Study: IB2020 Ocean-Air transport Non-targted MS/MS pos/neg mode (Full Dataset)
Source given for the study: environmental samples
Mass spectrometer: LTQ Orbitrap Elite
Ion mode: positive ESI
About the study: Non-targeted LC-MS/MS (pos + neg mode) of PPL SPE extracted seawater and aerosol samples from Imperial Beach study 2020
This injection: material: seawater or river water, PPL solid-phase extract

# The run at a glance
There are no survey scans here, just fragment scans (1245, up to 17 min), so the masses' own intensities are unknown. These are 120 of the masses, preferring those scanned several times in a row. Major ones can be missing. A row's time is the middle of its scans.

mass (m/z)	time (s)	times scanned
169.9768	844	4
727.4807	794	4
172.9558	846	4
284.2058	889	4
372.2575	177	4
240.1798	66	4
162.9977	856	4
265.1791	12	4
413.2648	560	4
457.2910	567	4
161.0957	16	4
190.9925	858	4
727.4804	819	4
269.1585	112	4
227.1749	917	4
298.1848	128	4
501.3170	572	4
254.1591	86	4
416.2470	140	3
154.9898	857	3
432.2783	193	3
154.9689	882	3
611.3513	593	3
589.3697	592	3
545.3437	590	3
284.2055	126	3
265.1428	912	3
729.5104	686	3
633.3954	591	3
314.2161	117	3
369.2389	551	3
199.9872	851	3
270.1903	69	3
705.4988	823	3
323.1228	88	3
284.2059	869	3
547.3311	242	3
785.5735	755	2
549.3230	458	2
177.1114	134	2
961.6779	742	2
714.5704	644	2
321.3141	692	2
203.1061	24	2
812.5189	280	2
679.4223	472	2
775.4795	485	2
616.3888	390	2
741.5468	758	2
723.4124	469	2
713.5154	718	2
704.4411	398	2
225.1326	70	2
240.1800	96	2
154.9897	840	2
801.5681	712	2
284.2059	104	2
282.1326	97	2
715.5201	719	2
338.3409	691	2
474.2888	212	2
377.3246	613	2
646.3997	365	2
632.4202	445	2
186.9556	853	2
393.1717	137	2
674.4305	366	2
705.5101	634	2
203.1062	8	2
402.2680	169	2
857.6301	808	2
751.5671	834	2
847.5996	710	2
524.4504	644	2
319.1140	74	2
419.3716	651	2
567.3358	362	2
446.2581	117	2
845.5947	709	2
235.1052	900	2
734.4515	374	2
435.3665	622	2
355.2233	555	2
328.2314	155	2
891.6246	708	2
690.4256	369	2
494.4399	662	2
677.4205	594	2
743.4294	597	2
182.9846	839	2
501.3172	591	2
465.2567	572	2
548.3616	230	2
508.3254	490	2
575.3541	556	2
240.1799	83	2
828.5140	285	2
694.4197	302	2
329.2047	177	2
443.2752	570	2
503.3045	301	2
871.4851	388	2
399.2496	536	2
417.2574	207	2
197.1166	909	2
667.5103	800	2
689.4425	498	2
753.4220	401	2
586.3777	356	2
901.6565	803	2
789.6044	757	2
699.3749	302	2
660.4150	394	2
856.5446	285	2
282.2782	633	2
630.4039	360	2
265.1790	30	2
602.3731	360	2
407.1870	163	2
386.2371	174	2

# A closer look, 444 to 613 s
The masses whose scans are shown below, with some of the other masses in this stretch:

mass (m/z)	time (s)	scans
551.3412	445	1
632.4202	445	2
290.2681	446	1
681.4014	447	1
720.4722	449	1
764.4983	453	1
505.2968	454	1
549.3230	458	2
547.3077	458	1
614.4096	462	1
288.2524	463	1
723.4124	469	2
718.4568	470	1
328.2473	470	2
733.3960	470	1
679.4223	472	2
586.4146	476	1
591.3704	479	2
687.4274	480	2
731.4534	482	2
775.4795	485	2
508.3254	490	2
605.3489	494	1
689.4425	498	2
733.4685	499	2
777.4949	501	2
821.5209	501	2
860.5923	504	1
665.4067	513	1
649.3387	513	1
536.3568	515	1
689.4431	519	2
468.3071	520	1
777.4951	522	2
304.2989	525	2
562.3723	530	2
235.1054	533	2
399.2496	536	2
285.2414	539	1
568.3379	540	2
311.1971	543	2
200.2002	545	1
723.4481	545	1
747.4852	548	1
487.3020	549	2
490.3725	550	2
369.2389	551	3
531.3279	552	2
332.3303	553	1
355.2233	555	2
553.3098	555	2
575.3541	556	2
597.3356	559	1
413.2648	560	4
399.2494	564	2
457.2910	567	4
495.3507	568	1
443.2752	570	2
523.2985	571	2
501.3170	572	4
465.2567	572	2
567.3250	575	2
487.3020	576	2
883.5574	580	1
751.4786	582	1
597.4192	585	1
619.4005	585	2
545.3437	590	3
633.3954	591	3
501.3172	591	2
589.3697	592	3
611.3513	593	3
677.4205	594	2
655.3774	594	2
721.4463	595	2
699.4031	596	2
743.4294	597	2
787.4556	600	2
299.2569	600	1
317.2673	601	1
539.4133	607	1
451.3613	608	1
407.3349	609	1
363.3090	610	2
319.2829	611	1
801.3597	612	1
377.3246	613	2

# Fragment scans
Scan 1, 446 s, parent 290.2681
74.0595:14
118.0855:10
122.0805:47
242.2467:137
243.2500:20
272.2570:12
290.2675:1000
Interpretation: Likely formula C16H35NO3 ([M+H]+, ion C16H36NO3+).
Peak assignments: m/z 290.2675 C16H36NO3+ precursor; m/z 272.2570 C16H34NO2+; m/z 242.2467 C15H32NO+; m/z 122.0805 C4H12NO3+; m/z 118.0855 C5H12NO2+; m/z 74.0595 C3H8NO+
Chance of each structure for C16H35NO3 [M+H]+: N,N-bis(2-hydroxyethyl)dodecan-1-amine oxide, CCCCCCCCCCCC[N+]([O-])(CCO)CCO: 46%; none of these: 54%

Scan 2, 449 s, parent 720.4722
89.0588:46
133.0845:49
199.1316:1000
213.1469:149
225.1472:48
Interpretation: Ion formula probably C33H70NO15+.
Peak assignments: m/z 225.1472 C13H21O3+; m/z 213.1469 C12H21O3+; m/z 199.1316 C11H19O3+; m/z 133.0845 C6H13O3+; m/z 89.0588 C4H9O2+

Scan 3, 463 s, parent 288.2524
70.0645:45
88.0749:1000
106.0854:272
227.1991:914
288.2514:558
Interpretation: [M+H]+ of C16H33NO3: Lauryl diethanolamide, CCCCCCCCCCCC(=O)N(CCO)CCO, or an isomer much like it. Likely class: Fatty Acyls.
Peak assignments: m/z 288.2514 C16H34NO3+ precursor; m/z 227.1991 C14H27O2+; m/z 106.0854 C4H12NO2+; m/z 88.0749 C4H10NO+; m/z 70.0645 C4H8N+
Chance of each structure for C16H33NO3 [M+H]+: Lauryl diethanolamide, CCCCCCCCCCCC(=O)N(CCO)CCO: 15%; none of these: 85%

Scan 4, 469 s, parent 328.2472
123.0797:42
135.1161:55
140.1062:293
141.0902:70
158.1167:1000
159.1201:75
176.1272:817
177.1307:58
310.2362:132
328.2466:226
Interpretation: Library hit: CC(C)CC1NC(=O)CCCCCCCC(C)OC(=O)CC1O; C18H33NO4; [M+H]+.
Peak assignments: m/z 328.2466 C18H34NO4+ precursor; m/z 310.2362 C18H32NO3+; m/z 176.1272 C8H18NO3+; m/z 158.1167 C8H16NO2+; m/z 140.1062 C8H14NO+; m/z 135.1161 C10H15+; m/z 123.0797 C8H11O+

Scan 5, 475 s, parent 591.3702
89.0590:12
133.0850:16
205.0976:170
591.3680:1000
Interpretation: Likely formula C28H56O11 ([M+Na]+, ion C28H56NaO11+). This ion alone may not settle the call.
Peak assignments: m/z 591.3680 C28H56NaO11+ precursor; m/z 133.0850 C6H13O3+; m/z 89.0590 C4H9O2+

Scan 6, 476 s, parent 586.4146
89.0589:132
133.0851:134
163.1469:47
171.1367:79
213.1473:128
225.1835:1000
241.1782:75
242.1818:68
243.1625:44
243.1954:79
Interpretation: Appears at about the same time as scan 5, and the two masses fit one molecule, C28H56O11, as [M+Na]+ there and [M+NH4]+ here. So this ion is probably C28H60NO11+.
Peak assignments: m/z 241.1782 C14H25O3+; m/z 225.1835 C14H25O2+; m/z 213.1473 C12H21O3+; m/z 171.1367 C10H19O2+; m/z 163.1469 C12H19+; m/z 133.0851 C6H13O3+; m/z 89.0589 C4H9O2+

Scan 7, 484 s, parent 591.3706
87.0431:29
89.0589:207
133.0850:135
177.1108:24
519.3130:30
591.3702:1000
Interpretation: Ranked ion formulas (unconfirmed): C30H55O11+, score 0.66. Top candidate: [M+H]+ of C30H54O11. Assuming C30H55O11+: assigned ions: 519.3130 C26H47O10+, 177.1108 C8H17O4+, 133.0850 C6H13O3+, 89.0589 C4H9O2+, 87.0431 C4H7O2+. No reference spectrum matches.

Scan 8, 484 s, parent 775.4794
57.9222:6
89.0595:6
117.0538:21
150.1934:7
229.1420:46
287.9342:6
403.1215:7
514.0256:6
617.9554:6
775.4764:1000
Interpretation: Small ions: 117.0538 C5H9O3+, 89.0595 C4H9O2+. No formula scored well. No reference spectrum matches.

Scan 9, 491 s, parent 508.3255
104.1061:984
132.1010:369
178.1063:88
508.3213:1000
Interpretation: Likely CCC=CCC=CCC=CCC=CCC=CCC(=O)OCC(O)COC(OCC[N+](C)(C)C)C(=O)[O-] or a close isomer (C28H45NO7, [M+H]+).
Peak assignments: m/z 508.3213 C28H46NO7+ precursor; m/z 178.1063 C7H16NO4+; m/z 132.1010 C6H14NO2+; m/z 104.1061 C5H14NO+

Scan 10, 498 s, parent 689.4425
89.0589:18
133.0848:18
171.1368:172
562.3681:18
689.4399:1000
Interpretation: Small ions: 171.1368 C10H19O2+, 133.0848 C6H13O3+, 89.0589 C4H9O2+. Ranked ion formulas (unconfirmed): C34H66NaO12+, score 0.16. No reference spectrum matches.

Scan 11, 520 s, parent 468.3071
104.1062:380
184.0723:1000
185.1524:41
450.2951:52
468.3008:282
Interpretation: Fragments are those of a lysophosphatidylcholine. Mass fits LPC 14:0, C22H46NO7P, as [M+H]+.
Peak assignments: m/z 468.3008 C22H47NO7P+ precursor; m/z 450.2951 C22H45NO6P+; m/z 185.1524 C11H21O2+; m/z 184.0723 C5H15NO4P+; m/z 104.1062 C5H14NO+

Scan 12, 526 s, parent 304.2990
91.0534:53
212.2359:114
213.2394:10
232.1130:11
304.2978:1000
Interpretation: [M]+ of C21H38N: Benzododecinium, CCCCCCCCCCCC[N+](C)(C)Cc1ccccc1, or an isomer much like it.
Peak assignments: m/z 304.2978 C21H38N+ precursor; m/z 212.2359 C14H30N+; m/z 91.0534 C7H7+

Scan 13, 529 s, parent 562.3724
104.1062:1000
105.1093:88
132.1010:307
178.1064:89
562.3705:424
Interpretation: Tentatively LDGCC 22:6, CCC=CCC=CCC=CCC=CCC=CCC=CCCC(=O)OCC(O)COC(OCC[N+](C)(C)C)C(=O)[O-] or a related isomer (C32H51NO7, [M+H]+).
Peak assignments: m/z 562.3705 C32H52NO7+ precursor; m/z 178.1064 C7H16NO4+; m/z 132.1010 C6H14NO2+; m/z 104.1062 C5H14NO+

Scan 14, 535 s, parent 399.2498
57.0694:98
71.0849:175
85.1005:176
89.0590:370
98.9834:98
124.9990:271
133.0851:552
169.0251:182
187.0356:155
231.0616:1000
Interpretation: Tentatively 2-[2-(2-dodecoxyethoxy)ethoxy]ethyl dihydrogen phosphate, CCCCCCCCCCCCOCCOCCOCCOP(=O)(O)O or a related isomer (C18H39O7P, [M+H]+). Likely class: Organic phosphoric acids and derivatives.
Peak assignments: m/z 231.0616 C6H16O7P+; m/z 187.0356 C4H12O6P+; m/z 169.0251 C4H10O5P+; m/z 133.0851 C6H13O3+; m/z 124.9990 C2H6O4P+; m/z 98.9834 H4O4P+; m/z 89.0590 C4H9O2+; m/z 85.1005 C6H13+; m/z 71.0849 C5H11+; m/z 57.0694 C4H9+
Chance of each structure for C18H39O7P [M+H]+: 2-[2-(2-dodecoxyethoxy)ethoxy]ethyl dihydrogen phosphate, CCCCCCCCCCCCOCCOCCOCCOP(=O)(O)O: 39%; none of these: 61%

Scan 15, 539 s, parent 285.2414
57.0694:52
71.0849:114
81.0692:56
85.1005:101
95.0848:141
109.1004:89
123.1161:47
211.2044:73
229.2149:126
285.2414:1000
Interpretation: The ion is C17H33O3+.
Peak assignments: m/z 285.2414 C17H33O3+ precursor; m/z 229.2149 C14H29O2+; m/z 211.2044 C14H27O+; m/z 123.1161 C9H15+; m/z 109.1004 C8H13+; m/z 95.0848 C7H11+; m/z 85.1005 C6H13+; m/z 81.0692 C6H9+; m/z 71.0849 C5H11+; m/z 57.0694 C4H9+

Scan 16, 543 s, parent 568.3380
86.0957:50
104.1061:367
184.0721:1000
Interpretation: lysophosphatidylcholine; LPC 22:6; C30H50NO7P; [M+H]+. The chain is known only by its carbons and double bonds.
Peak assignments: m/z 184.0721 C5H15NO4P+; m/z 104.1061 C5H14NO+; m/z 86.0957 C5H12N+

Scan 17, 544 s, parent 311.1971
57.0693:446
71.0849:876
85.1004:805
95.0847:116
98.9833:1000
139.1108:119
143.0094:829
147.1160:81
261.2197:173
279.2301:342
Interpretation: Likely formula C14H31O5P ([M+H]+, ion C14H32O5P+). Likely class: Organic phosphoric acids and derivatives.
Peak assignments: m/z 147.1160 C11H15+; m/z 143.0094 C2H8O5P+; m/z 139.1108 C9H15O+; m/z 98.9833 H4O4P+; m/z 95.0847 C7H11+; m/z 85.1004 C6H13+; m/z 71.0849 C5H11+; m/z 57.0693 C4H9+

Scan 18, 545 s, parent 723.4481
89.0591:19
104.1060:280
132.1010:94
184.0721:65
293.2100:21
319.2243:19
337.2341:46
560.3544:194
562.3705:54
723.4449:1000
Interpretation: Small ions: 132.1010 C6H14NO2+, 104.1060 C5H14NO+, 89.0591 C4H9O2+. Possible markers: 104.1060 (choline). No formula scored well. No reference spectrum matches.

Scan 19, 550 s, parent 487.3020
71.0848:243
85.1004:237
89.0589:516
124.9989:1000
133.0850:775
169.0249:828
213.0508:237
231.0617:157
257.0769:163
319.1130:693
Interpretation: Tentatively CCCCCCCCCCCCOCCOCCOCCOCCOCCOP(=O)(O)O or a related isomer (C22H47O9P, [M+H]+).
Peak assignments: m/z 319.1130 C10H24O9P+; m/z 257.0769 C8H18O7P+; m/z 231.0617 C6H16O7P+; m/z 213.0508 C6H14O6P+; m/z 169.0249 C4H10O5P+; m/z 133.0850 C6H13O3+; m/z 124.9989 C2H6O4P+; m/z 89.0589 C4H9O2+; m/z 85.1004 C6H13+; m/z 71.0848 C5H11+

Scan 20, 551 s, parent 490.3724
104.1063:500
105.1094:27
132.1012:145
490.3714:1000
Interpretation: Likely LDGCC 16:0, CCCCCCCCCCCCCCCC(=O)OCC(O)COC(OCC[N+](C)(C)C)C(=O)[O-] or a close isomer (C26H51NO7, [M+H]+).
Peak assignments: m/z 490.3714 C26H52NO7+ precursor; m/z 132.1012 C6H14NO2+; m/z 104.1063 C5H14NO+

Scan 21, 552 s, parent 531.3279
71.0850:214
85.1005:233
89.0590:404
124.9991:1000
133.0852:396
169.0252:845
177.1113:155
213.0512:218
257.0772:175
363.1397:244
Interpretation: Likely formula C24H51O10P ([M+H]+, ion C24H52O10P+). Likely class: Organic phosphoric acids and derivatives.
Peak assignments: m/z 363.1397 C12H28O10P+; m/z 257.0772 C8H18O7P+; m/z 213.0512 C6H14O6P+; m/z 177.1113 C8H17O4+; m/z 169.0252 C4H10O5P+; m/z 133.0852 C6H13O3+; m/z 124.9991 C2H6O4P+; m/z 89.0590 C4H9O2+; m/z 85.1005 C6H13+; m/z 71.0850 C5H11+
Chance of each structure for C24H51O10P [M+H]+: CCCCCCCCCCCCOCCOCCOCCOCCOCCOCCOP(=O)(O)O (in silico): 21%; none of these: 79%

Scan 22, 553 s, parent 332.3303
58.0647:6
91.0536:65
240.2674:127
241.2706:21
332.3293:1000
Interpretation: [M]+ of C23H42N: Benzyl-dimethyl-tetradecylammonium, CCCCCCCCCCCCCC[N+](C)(C)Cc1ccccc1, or an isomer much like it. Likely class: Benzene and substituted derivatives.
Peak assignments: m/z 332.3293 C23H42N+ precursor; m/z 240.2674 C16H34N+; m/z 91.0536 C7H7+; m/z 58.0647 C3H8N+

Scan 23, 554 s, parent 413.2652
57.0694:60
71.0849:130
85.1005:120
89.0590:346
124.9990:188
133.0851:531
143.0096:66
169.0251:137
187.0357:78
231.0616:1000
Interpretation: Tentatively 2-[2-(2-tridecoxyethoxy)ethoxy]ethyl dihydrogen phosphate, CCCCCCCCCCCCCOCCOCCOCCOP(=O)(O)O or a related isomer (C19H41O7P, [M+H]+). Likely class: Organic phosphoric acids and derivatives.
Peak assignments: m/z 231.0616 C6H16O7P+; m/z 187.0357 C4H12O6P+; m/z 169.0251 C4H10O5P+; m/z 143.0096 C2H8O5P+; m/z 133.0851 C6H13O3+; m/z 124.9990 C2H6O4P+; m/z 89.0590 C4H9O2+; m/z 85.1005 C6H13+; m/z 71.0849 C5H11+; m/z 57.0694 C4H9+
Chance of each structure for C19H41O7P [M+H]+: 2-[2-(2-tridecoxyethoxy)ethoxy]ethyl dihydrogen phosphate, CCCCCCCCCCCCCOCCOCCOCCOP(=O)(O)O: 37%; CC(C)CCCCCCCCCCOCCOCCOCCOP(=O)(O)O: 23%; CCCCCCCCCCCCCOP(=O)(O)OCCOCCOCCO: 3%; none of these: 37%

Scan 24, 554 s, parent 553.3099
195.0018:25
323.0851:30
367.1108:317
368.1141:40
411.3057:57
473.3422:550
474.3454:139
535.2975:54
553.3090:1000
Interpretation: Appears at about the same time as scan 21, and together they fit one molecule, C24H51O10P, as [M+H]+ there and [M+Na]+ here. The ion is then C24H51NaO10P+.
Peak assignments: m/z 553.3090 C24H51NaO10P+ precursor; m/z 535.2975 C24H49NaO9P+; m/z 473.3422 C24H50NaO7+; m/z 411.3057 C22H44NaO5+; m/z 367.1108 C12H25NaO9P+; m/z 323.0851 C10H21NaO8P+; m/z 195.0018 C3H9NaO6P+
Chance of each structure for C24H51O10P [M+Na]+: CCCCCCCCCCCCOCCOCCOCCOCCOCCOCCOP(=O)(O)O (in silico): 16%; none of these: 84%

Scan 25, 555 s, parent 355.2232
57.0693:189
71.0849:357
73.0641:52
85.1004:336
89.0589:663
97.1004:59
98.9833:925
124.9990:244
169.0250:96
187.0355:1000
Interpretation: Likely formula C16H35O6P ([M+H]+, ion C16H36O6P+). Likely class: Organic phosphoric acids and derivatives.
Peak assignments: m/z 187.0355 C4H12O6P+; m/z 169.0250 C4H10O5P+; m/z 124.9990 C2H6O4P+; m/z 98.9833 H4O4P+; m/z 97.1004 C7H13+; m/z 89.0589 C4H9O2+; m/z 85.1004 C6H13+; m/z 73.0641 C4H9O+; m/z 71.0849 C5H11+; m/z 57.0693 C4H9+
Chance of each structure for C16H35O6P [M+H]+: 2-(2-dodecoxyethoxy)ethyl dihydrogen phosphate, CCCCCCCCCCCCOCCOCCOP(=O)(O)O: 46%; none of these: 54%

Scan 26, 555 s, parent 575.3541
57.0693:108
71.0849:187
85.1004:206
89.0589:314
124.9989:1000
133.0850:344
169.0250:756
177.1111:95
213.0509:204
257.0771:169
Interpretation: Small ions: 133.0850 C6H13O3+, 89.0589 C4H9O2+, 85.1004 C6H13+, 71.0849 C5H11+, 57.0693 C4H9+. Possible markers: 133.0850 (polyethylene glycol unit), 89.0589 (polyethylene glycol unit). Ranked ion formulas (unconfirmed): C31H52NaO8+, score 0.10. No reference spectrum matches.

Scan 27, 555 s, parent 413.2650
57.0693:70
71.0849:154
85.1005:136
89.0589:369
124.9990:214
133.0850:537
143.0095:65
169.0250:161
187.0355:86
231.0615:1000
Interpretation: Tentatively 2-[2-(2-tridecoxyethoxy)ethoxy]ethyl dihydrogen phosphate, CCCCCCCCCCCCCOCCOCCOCCOP(=O)(O)O or a related isomer (C19H41O7P, [M+H]+). Likely class: Organic phosphoric acids and derivatives.
Peak assignments: m/z 231.0615 C6H16O7P+; m/z 187.0355 C4H12O6P+; m/z 169.0250 C4H10O5P+; m/z 143.0095 C2H8O5P+; m/z 133.0850 C6H13O3+; m/z 124.9990 C2H6O4P+; m/z 89.0589 C4H9O2+; m/z 85.1005 C6H13+; m/z 71.0849 C5H11+; m/z 57.0693 C4H9+
Chance of each structure for C19H41O7P [M+H]+: 2-[2-(2-tridecoxyethoxy)ethoxy]ethyl dihydrogen phosphate, CCCCCCCCCCCCCOCCOCCOCCOP(=O)(O)O: 37%; CC(C)CCCCCCCCCCOCCOCCOCCOP(=O)(O)O: 23%; CCCCCCCCCCCCCOP(=O)(O)OCCOCCOCCO: 3%; none of these: 37%

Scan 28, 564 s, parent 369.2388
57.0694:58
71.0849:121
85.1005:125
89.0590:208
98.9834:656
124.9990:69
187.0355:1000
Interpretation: Likely formula C17H37O6P ([M+H]+, ion C17H38O6P+). Likely class: Organic phosphoric acids and derivatives.
Peak assignments: m/z 187.0355 C4H12O6P+; m/z 124.9990 C2H6O4P+; m/z 98.9834 H4O4P+; m/z 89.0590 C4H9O2+; m/z 85.1005 C6H13+; m/z 71.0849 C5H11+; m/z 57.0694 C4H9+
Chance of each structure for C17H37O6P [M+H]+: 2-(2-tridecoxyethoxy)ethyl dihydrogen phosphate, CCCCCCCCCCCCCOCCOCCOP(=O)(O)O: 23%; 2-[2-(11-methyldodecoxy)ethoxy]ethyl dihydrogen phosphate, CC(C)CCCCCCCCCCOCCOCCOP(=O)(O)O: 13%; none of these: 64%

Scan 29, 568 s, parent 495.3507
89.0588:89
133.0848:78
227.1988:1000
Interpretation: Ion formula probably C25H51O9+.
Peak assignments: m/z 227.1988 C14H27O2+; m/z 133.0848 C6H13O3+; m/z 89.0588 C4H9O2+

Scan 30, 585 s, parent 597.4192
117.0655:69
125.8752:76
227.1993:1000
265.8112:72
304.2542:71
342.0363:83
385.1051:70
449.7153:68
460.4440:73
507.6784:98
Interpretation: Likely formula C30H60O11 ([M+H]+, ion C30H61O11+).
Peak assignments: m/z 227.1993 C14H27O2+
Chance of each structure for C30H60O11 [M+H]+: CCCCCCCCCCCC(=O)OCCOCCOCCOCCOCCOCCOCCOCCOCCO: 46%; none of these: 54%

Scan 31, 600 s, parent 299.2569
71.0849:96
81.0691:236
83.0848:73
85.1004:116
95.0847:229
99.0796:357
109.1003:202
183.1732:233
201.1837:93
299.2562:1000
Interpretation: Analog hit: MG 12:0 | [M+H-H2O]+ | delta +42.0470 | +C3H6. That gives C18H35O3+. Treat the relationship as a lead only.
Peak assignments: m/z 299.2562 C18H35O3+ precursor; m/z 201.1837 C12H25O2+; m/z 183.1732 C12H23O+; m/z 109.1003 C8H13+; m/z 99.0796 C6H11O+; m/z 95.0847 C7H11+; m/z 85.1004 C6H13+; m/z 83.0848 C6H11+; m/z 81.0691 C6H9+; m/z 71.0849 C5H11+

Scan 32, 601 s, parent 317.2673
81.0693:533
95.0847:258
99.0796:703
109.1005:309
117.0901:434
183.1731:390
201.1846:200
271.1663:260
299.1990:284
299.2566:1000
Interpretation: Likely formula C18H36O4 ([M+H]+, ion C18H37O4+). Likely class: Fatty Acyls.
Peak assignments: m/z 299.2566 C18H35O3+; m/z 183.1731 C12H23O+; m/z 117.0901 C6H13O2+; m/z 109.1005 C8H13+; m/z 99.0796 C6H11O+; m/z 95.0847 C7H11+; m/z 81.0693 C6H9+

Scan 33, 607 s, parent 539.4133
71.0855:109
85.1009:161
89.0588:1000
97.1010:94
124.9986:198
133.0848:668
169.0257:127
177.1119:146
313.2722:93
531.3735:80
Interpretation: Likely formula C28H58O9 ([M+H]+, ion C28H59O9+). Likely class: Organooxygen compounds.
Peak assignments: m/z 133.0848 C6H13O3+; m/z 97.1010 C7H13+; m/z 89.0588 C4H9O2+; m/z 85.1009 C6H13+; m/z 71.0855 C5H11+
Chance of each structure for C28H58O9 [M+H]+: Octaethylene glycol monododecyl ether, CCCCCCCCCCCCOCCOCCOCCOCCOCCOCCOCCOCCO: 49%; CCCCCCOCCOCCOCCOCCOCCOCCOCCOCCOCCCCCC: 9%; none of these: 42%

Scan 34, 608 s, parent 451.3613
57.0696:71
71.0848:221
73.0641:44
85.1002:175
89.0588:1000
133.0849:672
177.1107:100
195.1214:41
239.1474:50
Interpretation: The ion is C24H51O7+. Likely class: Organooxygen compounds.
Peak assignments: m/z 239.1474 C10H23O6+; m/z 195.1214 C8H19O5+; m/z 85.1002 C6H13+; m/z 73.0641 C4H9O+; m/z 71.0848 C5H11+; m/z 57.0696 C4H9+

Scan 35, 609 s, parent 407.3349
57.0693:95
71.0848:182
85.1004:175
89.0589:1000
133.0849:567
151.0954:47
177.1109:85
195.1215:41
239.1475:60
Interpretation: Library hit: Laureth-5; C22H46O6; [M+H]+; O(CCCCCCCCCCCC)CCOCCOCCOCCOCCO. Chain isomers are possible.
Peak assignments: m/z 239.1475 C10H23O6+; m/z 195.1215 C8H19O5+; m/z 151.0954 C6H15O4+; m/z 85.1004 C6H13+; m/z 71.0848 C5H11+; m/z 57.0693 C4H9+

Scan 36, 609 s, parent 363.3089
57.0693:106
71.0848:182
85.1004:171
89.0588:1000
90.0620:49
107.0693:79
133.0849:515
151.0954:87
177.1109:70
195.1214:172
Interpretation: C20H42O5, seen as [M+H]+. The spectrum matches 3,6,9,12-Tetraoxatetracosan-1-ol, CCCCCCCCCCCCOCCOCCOCCOCCO (MSI level 2). Branching and double-bond position are not determined by this spectrum.
Peak assignments: m/z 195.1214 C8H19O5+; m/z 151.0954 C6H15O4+; m/z 107.0693 C4H11O3+; m/z 85.1004 C6H13+; m/z 71.0848 C5H11+; m/z 57.0693 C4H9+

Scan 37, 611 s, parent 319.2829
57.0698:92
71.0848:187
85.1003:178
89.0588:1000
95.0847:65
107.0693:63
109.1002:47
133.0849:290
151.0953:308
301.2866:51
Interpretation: Level 3: C18H38O4 | [M+H]+ | Triethylene Glycol Monododecyl Ether or isomer | CCCCCCCCCCCCOCCOCCOCCO Chain, branch and double-bond positions are not determined.
Peak assignments: m/z 151.0953 C6H15O4+; m/z 107.0693 C4H11O3+; m/z 85.1003 C6H13+; m/z 71.0848 C5H11+; m/z 57.0698 C4H9+

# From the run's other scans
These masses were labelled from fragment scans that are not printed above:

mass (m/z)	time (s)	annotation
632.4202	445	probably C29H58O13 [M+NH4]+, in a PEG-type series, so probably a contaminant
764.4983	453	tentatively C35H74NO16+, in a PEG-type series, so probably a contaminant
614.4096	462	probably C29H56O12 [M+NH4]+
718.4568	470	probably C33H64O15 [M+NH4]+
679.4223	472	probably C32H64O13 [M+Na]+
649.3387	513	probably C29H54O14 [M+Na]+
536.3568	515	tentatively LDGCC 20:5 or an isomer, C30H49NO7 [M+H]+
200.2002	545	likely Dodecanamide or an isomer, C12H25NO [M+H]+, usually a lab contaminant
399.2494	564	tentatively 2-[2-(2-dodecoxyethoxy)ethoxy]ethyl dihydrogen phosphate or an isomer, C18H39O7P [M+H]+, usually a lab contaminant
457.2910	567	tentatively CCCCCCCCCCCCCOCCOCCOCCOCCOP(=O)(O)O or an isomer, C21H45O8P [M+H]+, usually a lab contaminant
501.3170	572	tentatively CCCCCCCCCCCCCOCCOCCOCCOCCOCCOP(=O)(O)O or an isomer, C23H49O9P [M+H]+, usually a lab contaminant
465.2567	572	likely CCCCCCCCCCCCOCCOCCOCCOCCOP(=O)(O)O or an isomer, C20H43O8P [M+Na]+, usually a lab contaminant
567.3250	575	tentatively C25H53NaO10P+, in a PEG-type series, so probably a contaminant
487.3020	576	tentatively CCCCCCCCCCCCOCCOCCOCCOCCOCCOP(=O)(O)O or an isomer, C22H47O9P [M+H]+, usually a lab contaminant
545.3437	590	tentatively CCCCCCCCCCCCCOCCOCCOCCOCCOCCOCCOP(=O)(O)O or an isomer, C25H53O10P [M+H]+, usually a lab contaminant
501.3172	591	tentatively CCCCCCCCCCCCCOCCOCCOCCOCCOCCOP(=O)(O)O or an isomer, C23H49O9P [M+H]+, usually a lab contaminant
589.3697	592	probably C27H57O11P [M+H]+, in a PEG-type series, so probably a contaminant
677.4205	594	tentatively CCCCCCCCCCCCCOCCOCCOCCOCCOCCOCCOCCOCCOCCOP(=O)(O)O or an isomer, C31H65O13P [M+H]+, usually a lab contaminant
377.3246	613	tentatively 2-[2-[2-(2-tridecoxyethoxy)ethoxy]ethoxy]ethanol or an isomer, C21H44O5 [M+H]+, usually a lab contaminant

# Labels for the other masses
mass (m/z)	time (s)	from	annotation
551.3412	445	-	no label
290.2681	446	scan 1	probably C16H35NO3 [M+H]+
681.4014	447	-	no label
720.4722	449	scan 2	tentatively C33H70NO15+, in a PEG-type series, so probably a contaminant
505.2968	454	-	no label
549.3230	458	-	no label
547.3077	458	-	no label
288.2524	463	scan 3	Lauryl diethanolamide or an isomer, C16H33NO3 [M+H]+, usually a lab contaminant
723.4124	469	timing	probably [M+Na]+ of the molecule that gives 718.4568 (C33H64O15)
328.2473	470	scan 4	putatively CC(C)CC1NC(=O)CCCCCCCC(C)OC(=O)CC1O, C18H33NO4 [M+H]+
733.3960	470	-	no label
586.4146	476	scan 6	probably C28H56O11 [M+NH4]+
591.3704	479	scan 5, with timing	probably [M+Na]+ of the molecule that gives 586.4146 (C28H56O11)
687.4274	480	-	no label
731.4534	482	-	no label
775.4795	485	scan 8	no label
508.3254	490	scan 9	likely CCC=CCC=CCC=CCC=CCC=CCC(=O)OCC(O)COC(OCC[N+](C)(C)C)C(=O)[O-] or an isomer, C28H45NO7 [M+H]+
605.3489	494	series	probably a PEG-type polymer or detergent, in a series 44.026 Da apart in neutral mass
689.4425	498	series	probably a PEG-type polymer or detergent, in a series 44.026 Da apart in neutral mass
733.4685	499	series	probably a PEG-type polymer or detergent, in a series 44.026 Da apart in neutral mass
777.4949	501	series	probably a PEG-type polymer or detergent, in a series 44.026 Da apart in neutral mass
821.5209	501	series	probably a PEG-type polymer or detergent, in a series 44.026 Da apart in neutral mass
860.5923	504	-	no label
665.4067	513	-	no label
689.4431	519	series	probably a PEG-type polymer or detergent, in a series 44.026 Da apart in neutral mass
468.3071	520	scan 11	LPC 14:0, C22H46NO7P [M+H]+
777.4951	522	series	probably a PEG-type polymer or detergent, in a series 44.026 Da apart in neutral mass
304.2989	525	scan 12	Benzododecinium or an isomer, C21H38N [M]+, usually a lab contaminant
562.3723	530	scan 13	tentatively LDGCC 22:6 or an isomer, C32H51NO7 [M+H]+
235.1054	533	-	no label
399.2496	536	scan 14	tentatively 2-[2-(2-dodecoxyethoxy)ethoxy]ethyl dihydrogen phosphate or an isomer, C18H39O7P [M+H]+, usually a lab contaminant
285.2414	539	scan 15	C17H33O3+
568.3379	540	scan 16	LPC 22:6, C30H50NO7P [M+H]+
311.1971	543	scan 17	probably C14H31O5P [M+H]+, in a PEG-type series, so probably a contaminant
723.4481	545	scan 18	no label
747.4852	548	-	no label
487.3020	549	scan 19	tentatively CCCCCCCCCCCCOCCOCCOCCOCCOCCOP(=O)(O)O or an isomer, C22H47O9P [M+H]+, usually a lab contaminant
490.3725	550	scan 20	likely LDGCC 16:0 or an isomer, C26H51NO7 [M+H]+
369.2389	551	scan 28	probably C17H37O6P [M+H]+, in a PEG-type series, so probably a contaminant
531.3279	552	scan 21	probably C24H51O10P [M+H]+, in a PEG-type series, so probably a contaminant
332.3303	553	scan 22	Benzyl-dimethyl-tetradecylammonium or an isomer, C23H42N [M]+, usually a lab contaminant
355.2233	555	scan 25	probably C16H35O6P [M+H]+, in a PEG-type series, so probably a contaminant
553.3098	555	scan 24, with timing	probably [M+Na]+ of the molecule that gives 531.3279 (C24H51O10P), in a PEG-type series, so probably a contaminant
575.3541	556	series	probably a PEG-type polymer or detergent, in a series 44.026 Da apart in neutral mass
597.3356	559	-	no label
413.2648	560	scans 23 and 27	tentatively 2-[2-(2-tridecoxyethoxy)ethoxy]ethyl dihydrogen phosphate or an isomer, C19H41O7P [M+H]+, usually a lab contaminant
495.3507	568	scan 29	tentatively C25H51O9+
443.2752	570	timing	probably [M+H]+ of the molecule that gives 465.2567 (likely CCCCCCCCCCCCOCCOCCOCCOCCOP(=O)(O)O or an isomer), usually a lab contaminant
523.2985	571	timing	probably [M+Na]+ of the molecule that gives 501.3170 (tentatively CCCCCCCCCCCCCOCCOCCOCCOCCOCCOP(=O)(O)O or an isomer), usually a lab contaminant
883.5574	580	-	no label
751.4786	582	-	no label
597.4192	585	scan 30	probably C30H60O11 [M+H]+
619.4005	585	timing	probably [M+Na]+ of the molecule that gives 597.4192 (C30H60O11)
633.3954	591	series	probably a PEG-type polymer or detergent, in a series 44.026 Da apart in neutral mass
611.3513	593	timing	probably [M+Na]+ of the molecule that gives 589.3697 (C27H57O11P), in a PEG-type series, so probably a contaminant
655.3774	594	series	probably a PEG-type polymer or detergent, in a series 44.026 Da apart in neutral mass
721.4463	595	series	probably a PEG-type polymer or detergent, in a series 44.026 Da apart in neutral mass
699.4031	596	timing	probably [M+Na]+ of the molecule that gives 677.4205 (C31H65O13P), usually a lab contaminant
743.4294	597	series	probably a PEG-type polymer or detergent, in a series 44.026 Da apart in neutral mass
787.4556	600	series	probably a PEG-type polymer or detergent, in a series 44.026 Da apart in neutral mass
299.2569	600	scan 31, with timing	probably [M+H-H2O]+ of the molecule that gives 317.2673 (C18H36O4)
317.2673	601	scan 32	probably C18H36O4 [M+H]+
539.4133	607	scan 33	probably C28H58O9 [M+H]+
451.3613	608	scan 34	C24H51O7+
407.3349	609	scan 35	putatively Laureth-5 or an isomer, C22H46O6 [M+H]+, usually a lab contaminant
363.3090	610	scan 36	putatively 3,6,9,12-Tetraoxatetracosan-1-ol or an isomer, C20H42O5 [M+H]+, usually a lab contaminant
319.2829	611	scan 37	tentatively Triethylene Glycol Monododecyl Ether or an isomer, C18H38O4 [M+H]+, usually a lab contaminant
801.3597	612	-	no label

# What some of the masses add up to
- At 470 s, 2 masses probably come from one molecule, C33H64O15: 718.4568 [M+NH4]+ and 723.4124 [M+Na]+.
- At 476 s, 2 masses probably come from one molecule, C28H56O11: 586.4146 [M+NH4]+ and 591.3704 [M+Na]+.
- At 552 s, 2 masses probably come from one molecule, C24H51O10P, in a PEG-type series, so probably a contaminant: 531.3279 [M+H]+ and 553.3098 [M+Na]+.
- At 572 s, 2 masses probably come from one molecule, tentatively CCCCCCCCCCCCCOCCOCCOCCOCCOCCOP(=O)(O)O or an isomer (C23H49O9P), usually a lab contaminant: 501.3170 [M+H]+ and 523.2985 [M+Na]+.
- At 572 s, 2 masses probably come from one molecule, likely CCCCCCCCCCCCOCCOCCOCCOCCOP(=O)(O)O or an isomer (C20H43O8P), usually a lab contaminant: 465.2567 [M+Na]+ and 443.2752 [M+H]+.
- At 585 s, 2 masses probably come from one molecule, C30H60O11: 597.4192 [M+H]+ and 619.4005 [M+Na]+.
- At 592 s, 2 masses probably come from one molecule, C27H57O11P, in a PEG-type series, so probably a contaminant: 589.3697 [M+H]+ and 611.3513 [M+Na]+.
- At 594 s, 2 masses probably come from one molecule, tentatively CCCCCCCCCCCCCOCCOCCOCCOCCOCCOCCOCCOCCOCCOP(=O)(O)O or an isomer (C31H65O13P), usually a lab contaminant: 677.4205 [M+H]+ and 699.4031 [M+Na]+.
- At 601 s, 2 masses probably come from one molecule, C18H36O4: 317.2673 [M+H]+ and 299.2569 [M+H-H2O]+.